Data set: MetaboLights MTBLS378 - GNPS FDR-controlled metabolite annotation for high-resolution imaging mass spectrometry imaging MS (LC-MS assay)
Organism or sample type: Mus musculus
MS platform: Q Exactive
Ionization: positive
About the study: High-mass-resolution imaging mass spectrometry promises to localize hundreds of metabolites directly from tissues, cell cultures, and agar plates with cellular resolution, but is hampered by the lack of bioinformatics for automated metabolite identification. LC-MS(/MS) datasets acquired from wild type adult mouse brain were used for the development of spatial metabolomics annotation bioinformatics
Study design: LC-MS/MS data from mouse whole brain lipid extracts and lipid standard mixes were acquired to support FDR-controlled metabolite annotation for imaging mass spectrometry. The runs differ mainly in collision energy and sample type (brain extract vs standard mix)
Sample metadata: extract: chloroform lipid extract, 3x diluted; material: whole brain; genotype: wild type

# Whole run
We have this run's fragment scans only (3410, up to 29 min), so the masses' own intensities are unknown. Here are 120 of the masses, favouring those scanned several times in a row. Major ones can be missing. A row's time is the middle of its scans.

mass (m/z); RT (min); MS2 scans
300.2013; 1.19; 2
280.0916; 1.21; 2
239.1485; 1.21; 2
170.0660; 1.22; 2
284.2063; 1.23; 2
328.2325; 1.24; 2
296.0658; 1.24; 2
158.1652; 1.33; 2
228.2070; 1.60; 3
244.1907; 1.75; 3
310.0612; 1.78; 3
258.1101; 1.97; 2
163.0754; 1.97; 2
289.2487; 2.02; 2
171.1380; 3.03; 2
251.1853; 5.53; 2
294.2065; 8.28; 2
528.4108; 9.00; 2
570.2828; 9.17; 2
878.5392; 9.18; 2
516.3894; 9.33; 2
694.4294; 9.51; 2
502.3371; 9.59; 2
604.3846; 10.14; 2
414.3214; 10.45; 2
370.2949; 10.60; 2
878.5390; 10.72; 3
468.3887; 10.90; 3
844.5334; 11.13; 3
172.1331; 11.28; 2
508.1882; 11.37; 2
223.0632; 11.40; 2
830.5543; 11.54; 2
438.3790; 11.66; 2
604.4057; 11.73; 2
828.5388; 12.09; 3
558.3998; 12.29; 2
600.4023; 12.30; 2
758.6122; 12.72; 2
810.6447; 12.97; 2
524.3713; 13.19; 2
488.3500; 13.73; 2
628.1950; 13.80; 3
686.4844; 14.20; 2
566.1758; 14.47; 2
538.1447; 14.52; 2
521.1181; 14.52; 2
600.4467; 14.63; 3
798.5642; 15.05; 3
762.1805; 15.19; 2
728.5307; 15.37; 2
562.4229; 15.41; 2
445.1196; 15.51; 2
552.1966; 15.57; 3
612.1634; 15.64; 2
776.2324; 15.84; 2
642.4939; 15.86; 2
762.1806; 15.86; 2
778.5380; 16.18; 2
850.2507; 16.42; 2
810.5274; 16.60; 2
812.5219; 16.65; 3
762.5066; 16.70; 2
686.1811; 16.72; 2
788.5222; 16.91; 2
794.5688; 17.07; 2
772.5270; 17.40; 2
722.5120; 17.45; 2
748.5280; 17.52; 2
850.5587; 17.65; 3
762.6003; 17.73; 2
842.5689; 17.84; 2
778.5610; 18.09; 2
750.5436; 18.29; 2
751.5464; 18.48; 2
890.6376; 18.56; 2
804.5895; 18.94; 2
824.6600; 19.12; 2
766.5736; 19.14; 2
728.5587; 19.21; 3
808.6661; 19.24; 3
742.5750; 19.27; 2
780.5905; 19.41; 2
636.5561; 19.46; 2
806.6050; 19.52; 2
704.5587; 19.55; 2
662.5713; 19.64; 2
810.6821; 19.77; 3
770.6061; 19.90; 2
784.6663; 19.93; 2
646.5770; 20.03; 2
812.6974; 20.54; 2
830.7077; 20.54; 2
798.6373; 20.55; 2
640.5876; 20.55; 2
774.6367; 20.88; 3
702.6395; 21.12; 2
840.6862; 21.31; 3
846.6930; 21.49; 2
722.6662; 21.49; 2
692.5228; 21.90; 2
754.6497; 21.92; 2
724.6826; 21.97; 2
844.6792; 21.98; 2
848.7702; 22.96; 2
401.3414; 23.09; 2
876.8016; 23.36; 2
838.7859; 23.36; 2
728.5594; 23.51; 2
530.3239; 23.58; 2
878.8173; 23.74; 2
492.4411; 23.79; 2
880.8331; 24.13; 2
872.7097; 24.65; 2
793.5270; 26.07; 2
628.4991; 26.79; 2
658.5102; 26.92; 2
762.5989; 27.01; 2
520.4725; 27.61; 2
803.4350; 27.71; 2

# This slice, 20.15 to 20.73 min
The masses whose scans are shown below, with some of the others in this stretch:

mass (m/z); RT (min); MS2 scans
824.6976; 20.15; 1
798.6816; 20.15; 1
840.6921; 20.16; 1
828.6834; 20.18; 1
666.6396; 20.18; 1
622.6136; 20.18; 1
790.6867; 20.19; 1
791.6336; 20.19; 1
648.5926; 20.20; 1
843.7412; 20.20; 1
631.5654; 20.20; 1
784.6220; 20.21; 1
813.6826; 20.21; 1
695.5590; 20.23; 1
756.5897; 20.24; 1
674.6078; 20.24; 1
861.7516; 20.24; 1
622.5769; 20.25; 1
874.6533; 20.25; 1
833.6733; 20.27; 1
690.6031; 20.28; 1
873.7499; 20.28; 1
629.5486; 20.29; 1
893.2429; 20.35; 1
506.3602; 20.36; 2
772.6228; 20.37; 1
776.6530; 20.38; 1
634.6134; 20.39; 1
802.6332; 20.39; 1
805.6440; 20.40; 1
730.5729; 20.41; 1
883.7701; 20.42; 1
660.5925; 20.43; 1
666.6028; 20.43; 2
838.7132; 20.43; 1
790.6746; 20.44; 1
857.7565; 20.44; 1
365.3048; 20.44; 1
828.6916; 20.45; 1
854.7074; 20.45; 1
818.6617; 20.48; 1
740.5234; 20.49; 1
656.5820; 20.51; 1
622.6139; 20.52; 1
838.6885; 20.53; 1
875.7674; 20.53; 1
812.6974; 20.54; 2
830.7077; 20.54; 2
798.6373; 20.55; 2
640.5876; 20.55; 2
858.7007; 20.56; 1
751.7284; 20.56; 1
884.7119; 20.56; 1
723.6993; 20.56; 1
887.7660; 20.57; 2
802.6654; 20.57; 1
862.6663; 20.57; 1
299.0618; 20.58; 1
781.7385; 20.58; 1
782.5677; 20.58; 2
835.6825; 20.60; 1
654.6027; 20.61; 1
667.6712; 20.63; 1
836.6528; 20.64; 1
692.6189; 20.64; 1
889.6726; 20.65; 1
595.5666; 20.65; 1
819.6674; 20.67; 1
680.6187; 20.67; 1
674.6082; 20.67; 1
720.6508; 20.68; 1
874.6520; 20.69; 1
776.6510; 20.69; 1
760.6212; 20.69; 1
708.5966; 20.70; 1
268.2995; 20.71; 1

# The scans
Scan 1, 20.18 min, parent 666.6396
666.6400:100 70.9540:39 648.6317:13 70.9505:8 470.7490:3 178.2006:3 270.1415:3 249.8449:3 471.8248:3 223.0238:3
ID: Tentative composition C42H84NO4+.

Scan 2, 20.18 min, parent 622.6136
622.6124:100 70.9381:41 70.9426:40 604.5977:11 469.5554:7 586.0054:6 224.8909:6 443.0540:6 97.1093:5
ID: The ion is C40H80NO3+. This scan alone may not settle the call.

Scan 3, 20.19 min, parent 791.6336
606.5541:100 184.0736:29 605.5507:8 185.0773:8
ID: Tentative composition C46H88NaO8+. This ion alone may not settle the call. (p = 0.75)

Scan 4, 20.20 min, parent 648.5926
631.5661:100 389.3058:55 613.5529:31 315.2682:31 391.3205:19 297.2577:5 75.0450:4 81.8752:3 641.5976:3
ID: Tentative composition C41H78NO4+. (p = 0.68).
Peaks: 75.0450 C3H7O2+; 297.2577 C22H33+; 315.2682 C22H35O+; 391.3205 C25H43O3+; 613.5529 C41H73O3+ (H2O + NH3 lost); 631.5661 C41H75O4+ (NH3 lost)

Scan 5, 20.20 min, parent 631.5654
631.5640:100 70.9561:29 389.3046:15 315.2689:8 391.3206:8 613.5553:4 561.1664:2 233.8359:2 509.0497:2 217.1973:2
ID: The ion is C41H75O4+. (p = 0.98). Likely class: Glycerolipids. This scan alone may not settle the call.
Peaks: 217.1973 C16H25+; 315.2689 C22H35O+; 389.3046 C25H41O3+; 391.3206 C25H43O3+; 613.5553 C41H73O3+ (H2O lost); 631.5640 C41H75O4+ (precursor)

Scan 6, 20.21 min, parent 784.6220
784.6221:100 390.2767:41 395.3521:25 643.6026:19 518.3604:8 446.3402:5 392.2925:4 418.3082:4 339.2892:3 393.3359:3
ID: C45H87NO7P+; most likely C45H86NO7P as [M+H]+. No structure assigned. (p = 0.97). Likely class: Glycerophospholipids.
Peaks: 339.2892 C21H39O3+; 393.3359 C25H45O3+; 395.3521 C25H47O3+; 446.3402 C24H49NO4P+; 518.3604 C27H53NO6P+; 643.6026 C43H79O3+; 784.6221 C45H87NO7P+ (precursor)

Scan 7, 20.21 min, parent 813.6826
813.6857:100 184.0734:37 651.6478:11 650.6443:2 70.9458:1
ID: sphingomyelin; SM 42:2;O2; C47H93N2O6P; [M+H]+. Only the total of carbons and double bonds is known.
Peaks: 184.0734 C5H15NO4P+; 650.6443 C42H84NO3+; 651.6478 C46H83O+; 813.6857 C47H94N2O6P+ (precursor)

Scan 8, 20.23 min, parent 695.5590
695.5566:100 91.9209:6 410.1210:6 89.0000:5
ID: The ion is C43H76NaO5+. This ion alone may not settle the call.

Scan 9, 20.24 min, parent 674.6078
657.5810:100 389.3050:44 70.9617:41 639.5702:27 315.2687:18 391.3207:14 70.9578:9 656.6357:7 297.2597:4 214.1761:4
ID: Tentative composition C43H80NO4+.
Peaks: 315.2687 C22H35O+; 389.3050 C25H41O3+; 391.3207 C25H43O3+; 639.5702 C43H75O3+ (H2O + NH3 lost); 657.5810 C43H77O4+ (NH3 lost)

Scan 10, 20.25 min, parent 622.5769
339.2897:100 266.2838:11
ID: C39H76NO4+; most likely C39H72O4 as [M+NH4]+. No structure assigned. (p = 0.83). Likely class: Glycerolipids.
Peaks: 266.2838 C18H36N+; 339.2897 C21H39O3+

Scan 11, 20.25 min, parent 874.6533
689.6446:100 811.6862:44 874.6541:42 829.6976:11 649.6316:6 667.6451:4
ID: Fragments are those of a phosphatidylserine. Mass fits PS 42:1, C48H92NO10P, as [M+H]+.
Peaks: 649.6316 C46H81O+; 689.6446 C45H85O4+; 874.6541 C48H93NO10P+ (precursor)

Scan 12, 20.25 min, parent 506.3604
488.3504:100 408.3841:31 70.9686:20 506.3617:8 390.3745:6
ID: C26H53NO6P+; most likely C26H52NO6P as [M+H]+. No structure assigned. (p = 0.82). Likely class: Sphingolipids.
Peaks: 408.3841 C26H50NO2+ (H3PO4 lost); 488.3504 C26H51NO5P+ (H2O lost); 506.3617 C26H53NO6P+ (precursor)

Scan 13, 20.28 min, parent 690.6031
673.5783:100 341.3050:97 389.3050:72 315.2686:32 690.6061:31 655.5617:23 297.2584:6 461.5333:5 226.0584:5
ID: Fragments are those of a diacylglycerol. Mass fits DG 18:0_22:4, C43H76O5, as [M+NH4]+.
Peaks: 297.2584 C22H33+; 315.2686 C22H35O+; 341.3050 C21H41O3+; 389.3050 C25H41O3+; 655.5617 C43H75O4+ (H2O + NH3 lost); 673.5783 C43H77O5+ (NH3 lost); 690.6061 C43H80NO5+ (precursor)

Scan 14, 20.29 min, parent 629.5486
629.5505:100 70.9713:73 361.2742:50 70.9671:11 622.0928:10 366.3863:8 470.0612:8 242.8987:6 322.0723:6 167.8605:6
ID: Tentative composition C41H73O4+. This scan alone may not settle the call.

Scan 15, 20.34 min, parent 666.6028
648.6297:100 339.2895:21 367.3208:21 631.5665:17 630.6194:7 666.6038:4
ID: DG 18:1_20:1, C41H76O5, [M+NH4]+; diacylglycerol by its class-specific fragments.
Peaks: 339.2895 C21H39O3+; 367.3208 C23H43O3+; 631.5665 C41H75O4+ (H2O + NH3 lost); 666.6038 C41H80NO5+ (precursor)

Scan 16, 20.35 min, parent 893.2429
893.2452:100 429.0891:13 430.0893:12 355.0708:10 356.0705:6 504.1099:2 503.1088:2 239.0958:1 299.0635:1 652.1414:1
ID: Reads as siloxane background ion. This scan alone may not settle the call. (p = 0.93)

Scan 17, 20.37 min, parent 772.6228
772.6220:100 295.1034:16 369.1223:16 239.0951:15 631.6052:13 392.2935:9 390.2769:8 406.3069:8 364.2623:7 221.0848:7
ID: Tentative composition C44H87NO7P+. (p = 0.79). Likely class: Glycerophospholipids.
Peaks: 406.3069 C21H45NO4P+; 631.6052 C42H79O3+; 772.6220 C44H87NO7P+ (precursor)

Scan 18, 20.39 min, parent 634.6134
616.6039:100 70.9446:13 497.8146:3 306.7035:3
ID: Tentative composition C41H80NO3+. (p = 0.73).
Peaks: 616.6039 C41H78NO2+ (H2O lost)

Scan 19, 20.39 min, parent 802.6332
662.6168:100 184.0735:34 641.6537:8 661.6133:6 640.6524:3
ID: The ion is C45H89NO8P+. (p = 0.91). Likely class: Glycerophospholipids.
Peaks: 184.0735 C5H15NO4P+; 661.6133 C43H81O4+; 662.6168 C39H85NO4P+

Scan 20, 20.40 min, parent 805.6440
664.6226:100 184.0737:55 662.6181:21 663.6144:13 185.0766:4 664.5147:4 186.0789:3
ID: Tentative composition C44H90N2O8P+. This ion alone may not settle the call. (p = 0.55).
Peaks: 184.0737 C5H15NO4P+; 662.6181 C39H85NO4P+; 663.6144 C38H84N2O4P+; 664.6226 C42H82NO4+

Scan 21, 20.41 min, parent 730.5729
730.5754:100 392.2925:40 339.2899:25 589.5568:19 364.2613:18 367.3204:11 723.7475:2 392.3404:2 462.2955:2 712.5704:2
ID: C41H81NO7P+; most likely C41H80NO7P as [M+H]+. No structure assigned. (p = 0.95). Likely class: Glycerophospholipids.
Peaks: 339.2899 C21H39O3+; 367.3204 C23H43O3+; 462.2955 C23H45NO6P+; 589.5568 C39H73O3+; 730.5754 C41H81NO7P+ (precursor)

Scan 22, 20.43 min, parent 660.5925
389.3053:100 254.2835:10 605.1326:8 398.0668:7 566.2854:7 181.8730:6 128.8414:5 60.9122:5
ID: Tentative composition C42H78NO4+. (p = 0.51).
Peaks: 254.2835 C17H36N+; 389.3053 C25H41O3+

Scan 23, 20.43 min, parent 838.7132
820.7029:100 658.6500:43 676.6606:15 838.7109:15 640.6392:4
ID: C50H96NO8+; most likely C50H95NO8 as [M+H]+. No structure assigned. (p = 0.97). Likely class: Sphingolipids.
Peaks: 658.6500 C44H84NO2+; 676.6606 C44H86NO3+; 820.7029 C50H94NO7+ (H2O lost); 838.7109 C50H96NO8+ (precursor)

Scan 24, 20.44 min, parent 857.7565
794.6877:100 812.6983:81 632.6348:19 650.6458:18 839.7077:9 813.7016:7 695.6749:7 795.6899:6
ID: Probably HexCer 44:1;O2, C50H97NO8, as [M+NH4]+. This scan alone may not settle the call. (p = 0.88).
Peaks: 632.6348 C42H82NO2+; 650.6458 C42H84NO3+; 695.6749 C48H87O2+; 794.6877 C48H92NO7+; 812.6983 C48H94NO8+ (C2H7N lost)

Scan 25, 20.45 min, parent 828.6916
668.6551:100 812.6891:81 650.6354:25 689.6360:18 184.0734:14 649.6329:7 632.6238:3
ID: C48H94NO9+; most likely C48H93NO9 as [M+H]+. No structure assigned. This scan alone may not settle the call. (p = 0.89).
Possible structures for C48H93NO9 [M+H]+ (probability): CCCCCCCCCCCCCC=CC(O)C(COC1OC(CO)C(O)C(O)C1O)NC(=O)OCCCCCCCCCCCCCCCCCCCCCCC (6%); something else (94%)
Peaks: 649.6329 C46H81O+; 668.6551 C42H86NO4+; 689.6360 C41H85O7+

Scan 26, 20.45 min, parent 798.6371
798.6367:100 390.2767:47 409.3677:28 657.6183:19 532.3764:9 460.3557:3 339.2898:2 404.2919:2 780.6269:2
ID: Probably PC O-36:0, C44H90NO7P, as [M+Na]+. This ion alone may not settle the call. (p = 0.76).
Peaks: 657.6183 C42H82NaO3+; 798.6367 C44H90NNaO7P+ (precursor)

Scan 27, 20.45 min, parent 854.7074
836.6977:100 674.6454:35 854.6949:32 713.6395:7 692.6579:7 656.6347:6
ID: Tentatively the lipid HexCer 44:2;O3 (C50H95NO9, [M+H]+). (p = 0.50).
Peaks: 656.6347 C44H82NO2+; 674.6454 C44H84NO3+; 692.6579 C44H86NO4+; 713.6395 C47H85O4+; 836.6977 C50H94NO8+ (H2O lost)

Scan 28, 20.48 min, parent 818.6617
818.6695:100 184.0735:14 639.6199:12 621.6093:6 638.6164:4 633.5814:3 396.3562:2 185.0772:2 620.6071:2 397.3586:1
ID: [M+H]+ of PC 38:0, C46H92NO8P (rule-based lipid annotation). Sum composition; the individual chains are not resolved.
Peaks: 184.0735 C5H15NO4P+; 633.5814 C41H77O4+; 818.6695 C46H93NO8P+ (precursor)

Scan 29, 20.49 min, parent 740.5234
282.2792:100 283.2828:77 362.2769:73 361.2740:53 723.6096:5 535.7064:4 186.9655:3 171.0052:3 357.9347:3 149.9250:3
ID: C41H75NO8P+; most likely C41H74NO8P as [M+H]+. No structure assigned. (p = 0.95). Likely class: Glycerophospholipids.
Peaks: 282.2792 C18H36NO+; 361.2740 C23H37O3+

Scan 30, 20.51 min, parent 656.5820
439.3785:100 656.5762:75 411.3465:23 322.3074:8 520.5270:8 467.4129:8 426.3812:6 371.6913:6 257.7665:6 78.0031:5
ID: Lipid: TG 36:0 (C39H74O6, [M+NH4]+).
Peaks: 411.3465 C25H47O4+; 439.3785 C27H51O4+; 467.4129 C29H55O4+; 656.5762 C39H78NO6+ (precursor)

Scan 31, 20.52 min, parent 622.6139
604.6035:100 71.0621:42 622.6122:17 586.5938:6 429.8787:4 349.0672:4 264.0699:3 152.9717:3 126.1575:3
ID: C40H80NO3+; most likely C40H79NO3 as [M+H]+. No structure assigned. (p = 0.82). Likely class: Sphingolipids.
Peaks: 586.5938 C40H76NO+ (2 H2O lost); 604.6035 C40H78NO2+ (H2O lost); 622.6122 C40H80NO3+ (precursor)

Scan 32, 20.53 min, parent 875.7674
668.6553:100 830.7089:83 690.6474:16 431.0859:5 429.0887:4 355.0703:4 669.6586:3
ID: Tentatively the lipid HexCer 44:0;O3 (C50H99NO9, [M+NH4]+). (p = 0.63).
Peaks: 668.6553 C42H86NO4+; 830.7089 C48H96NO9+ (C2H7N lost)

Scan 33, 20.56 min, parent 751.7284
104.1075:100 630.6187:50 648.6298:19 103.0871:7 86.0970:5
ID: Small ions: 104.1075 C5H14NO+, 103.0871 C4H11N2O+, 86.0970 C5H12N+.

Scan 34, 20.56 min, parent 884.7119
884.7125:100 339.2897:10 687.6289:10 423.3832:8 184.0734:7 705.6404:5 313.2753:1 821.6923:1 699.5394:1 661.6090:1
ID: Tentative composition C51H99NO8P+. (p = 0.84). Likely class: Glycerophospholipids. This scan alone may not settle the call.
Peaks: 184.0734 C5H15NO4P+; 313.2753 C19H37O3+; 339.2897 C21H39O3+; 423.3832 C27H51O3+; 687.6289 C45H83O4+; 699.5394 C40H76O7P+; 705.6404 C45H85O5+; 884.7125 C51H99NO8P+ (precursor)

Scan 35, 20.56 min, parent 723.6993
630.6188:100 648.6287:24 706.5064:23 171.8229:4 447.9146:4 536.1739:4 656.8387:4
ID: Formula candidates: C45H91N2O4+ 0.24.

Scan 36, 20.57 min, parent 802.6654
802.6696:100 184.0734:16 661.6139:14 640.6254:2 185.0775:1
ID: Probably PC O-38:1, C46H92NO7P, as [M+H]+. (p = 0.79).
Peaks: 184.0734 C5H15NO4P+; 640.6254 C40H82NO4+; 661.6139 C43H81O4+; 802.6696 C46H93NO7P+ (precursor)

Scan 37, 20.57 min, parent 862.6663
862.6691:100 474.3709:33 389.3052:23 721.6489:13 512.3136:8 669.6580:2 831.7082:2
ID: Tentative composition C51H93NO7P+. This scan alone may not settle the call. (p = 0.80).
Peaks: 389.3052 C25H41O3+; 512.3136 C27H47NO6P+; 669.6580 C46H85O2+; 862.6691 C51H93NO7P+ (precursor)

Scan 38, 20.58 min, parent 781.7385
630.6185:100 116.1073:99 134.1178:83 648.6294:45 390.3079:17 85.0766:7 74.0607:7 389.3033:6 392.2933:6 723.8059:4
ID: Small ions: 134.1178 C6H16NO2+, 85.0766 C4H9N2+, 74.0607 C3H8NO+.

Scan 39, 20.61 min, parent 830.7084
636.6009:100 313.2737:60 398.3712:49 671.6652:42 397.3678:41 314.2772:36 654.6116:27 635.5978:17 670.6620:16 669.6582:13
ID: The ion is C48H96NO9+. This scan alone may not settle the call. (p = 0.91).
Peaks: 313.2737 C19H37O3+; 397.3678 C25H49O3+; 635.5978 C41H79O4+; 669.6582 C46H85O2+; 671.6652 C46H87O2+

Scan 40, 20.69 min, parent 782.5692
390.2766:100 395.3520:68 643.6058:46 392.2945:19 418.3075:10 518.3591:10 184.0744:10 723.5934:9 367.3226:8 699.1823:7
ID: Tentatively the lipid PC 36:4 (C44H80NO8P, [M+H]+). (p = 0.56).
Peaks: 367.3226 C23H43O3+; 395.3520 C25H47O3+; 518.3591 C27H53NO6P+; 643.6058 C43H79O3+

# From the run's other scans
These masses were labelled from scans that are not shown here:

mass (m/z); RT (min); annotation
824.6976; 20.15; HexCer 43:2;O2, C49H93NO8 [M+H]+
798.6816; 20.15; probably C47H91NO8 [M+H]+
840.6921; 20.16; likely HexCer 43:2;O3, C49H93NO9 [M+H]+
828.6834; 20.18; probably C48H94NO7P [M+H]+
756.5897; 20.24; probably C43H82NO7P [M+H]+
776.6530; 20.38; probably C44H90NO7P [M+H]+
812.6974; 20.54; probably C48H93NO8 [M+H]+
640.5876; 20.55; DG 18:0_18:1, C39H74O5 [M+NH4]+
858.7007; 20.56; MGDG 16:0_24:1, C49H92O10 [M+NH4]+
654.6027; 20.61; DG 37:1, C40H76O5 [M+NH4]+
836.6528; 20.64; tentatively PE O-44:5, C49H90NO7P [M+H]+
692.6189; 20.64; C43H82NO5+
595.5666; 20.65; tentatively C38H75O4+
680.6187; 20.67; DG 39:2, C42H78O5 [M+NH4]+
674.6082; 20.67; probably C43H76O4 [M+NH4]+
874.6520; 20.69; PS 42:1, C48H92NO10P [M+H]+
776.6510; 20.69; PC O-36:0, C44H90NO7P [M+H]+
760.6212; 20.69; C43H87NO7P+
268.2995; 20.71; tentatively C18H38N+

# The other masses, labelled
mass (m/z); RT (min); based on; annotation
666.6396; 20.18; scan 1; tentatively C42H84NO4+
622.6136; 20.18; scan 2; probably C40H80NO3+
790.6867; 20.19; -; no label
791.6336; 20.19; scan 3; tentatively C46H88NaO8+
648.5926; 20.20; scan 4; tentatively C41H78NO4+
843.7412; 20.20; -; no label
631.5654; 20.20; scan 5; probably C41H75O4+
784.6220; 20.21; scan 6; probably C45H86NO7P [M+H]+
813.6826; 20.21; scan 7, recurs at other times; SM 42:2;O2, C47H93N2O6P [M+H]+ (perhaps background, or a peak's tail)
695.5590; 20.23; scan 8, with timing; probably [M+Na]+ of the molecule that gives 690.6031 (DG 18:0_22:4)
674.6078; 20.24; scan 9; tentatively C43H80NO4+
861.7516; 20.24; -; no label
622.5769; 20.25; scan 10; probably C39H72O4 [M+NH4]+
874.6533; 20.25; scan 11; PS 42:1, C48H92NO10P [M+H]+
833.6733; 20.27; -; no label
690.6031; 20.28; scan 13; DG 18:0_22:4, C43H76O5 [M+NH4]+
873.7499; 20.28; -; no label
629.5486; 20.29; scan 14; tentatively C41H73O4+
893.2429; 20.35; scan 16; probably a siloxane background ion
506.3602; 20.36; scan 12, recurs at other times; probably C26H52NO6P [M+H]+ (perhaps background, or a peak's tail)
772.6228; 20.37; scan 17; tentatively C44H87NO7P+
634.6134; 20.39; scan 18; tentatively C41H80NO3+
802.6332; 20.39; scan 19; C45H89NO8P+
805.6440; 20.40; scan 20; tentatively C44H90N2O8P+
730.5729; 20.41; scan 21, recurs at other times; probably C41H80NO7P [M+H]+ (perhaps background, or a peak's tail)
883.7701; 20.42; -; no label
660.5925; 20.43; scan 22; tentatively C42H78NO4+
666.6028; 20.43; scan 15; DG 18:1_20:1, C41H76O5 [M+NH4]+
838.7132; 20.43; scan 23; probably C50H95NO8 [M+H]+
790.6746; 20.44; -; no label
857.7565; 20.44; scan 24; likely HexCer 44:1;O2, C50H97NO8 [M+NH4]+
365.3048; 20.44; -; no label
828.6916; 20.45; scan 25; probably C48H93NO9 [M+H]+
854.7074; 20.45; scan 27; tentatively HexCer 44:2;O3, C50H95NO9 [M+H]+
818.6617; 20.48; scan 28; PC 38:0, C46H92NO8P [M+H]+
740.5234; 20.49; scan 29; probably C41H74NO8P [M+H]+
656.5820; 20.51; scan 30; TG 36:0, C39H74O6 [M+NH4]+
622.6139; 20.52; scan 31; probably C40H79NO3 [M+H]+
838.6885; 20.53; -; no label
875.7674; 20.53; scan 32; tentatively HexCer 44:0;O3, C50H99NO9 [M+NH4]+
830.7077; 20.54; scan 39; probably C48H96NO9+
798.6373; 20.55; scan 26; likely PC O-36:0, C44H90NO7P [M+Na]+
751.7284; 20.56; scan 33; no label
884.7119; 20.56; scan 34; tentatively C51H99NO8P+
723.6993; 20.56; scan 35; no label
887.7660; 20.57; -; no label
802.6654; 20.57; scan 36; likely PC O-38:1, C46H92NO7P [M+H]+
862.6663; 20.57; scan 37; tentatively C51H93NO7P+
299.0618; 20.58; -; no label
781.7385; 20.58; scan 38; no label
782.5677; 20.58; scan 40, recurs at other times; tentatively PC 36:4, C44H80NO8P [M+H]+ (perhaps background, or a peak's tail)
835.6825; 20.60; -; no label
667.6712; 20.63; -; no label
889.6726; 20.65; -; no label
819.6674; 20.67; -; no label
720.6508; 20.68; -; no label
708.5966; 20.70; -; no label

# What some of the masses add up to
- At 20.28 min, 2 masses probably come from one molecule, DG 18:0_22:4 (C43H76O5): 690.6031 [M+NH4]+ and 695.5590 [M+Na]+.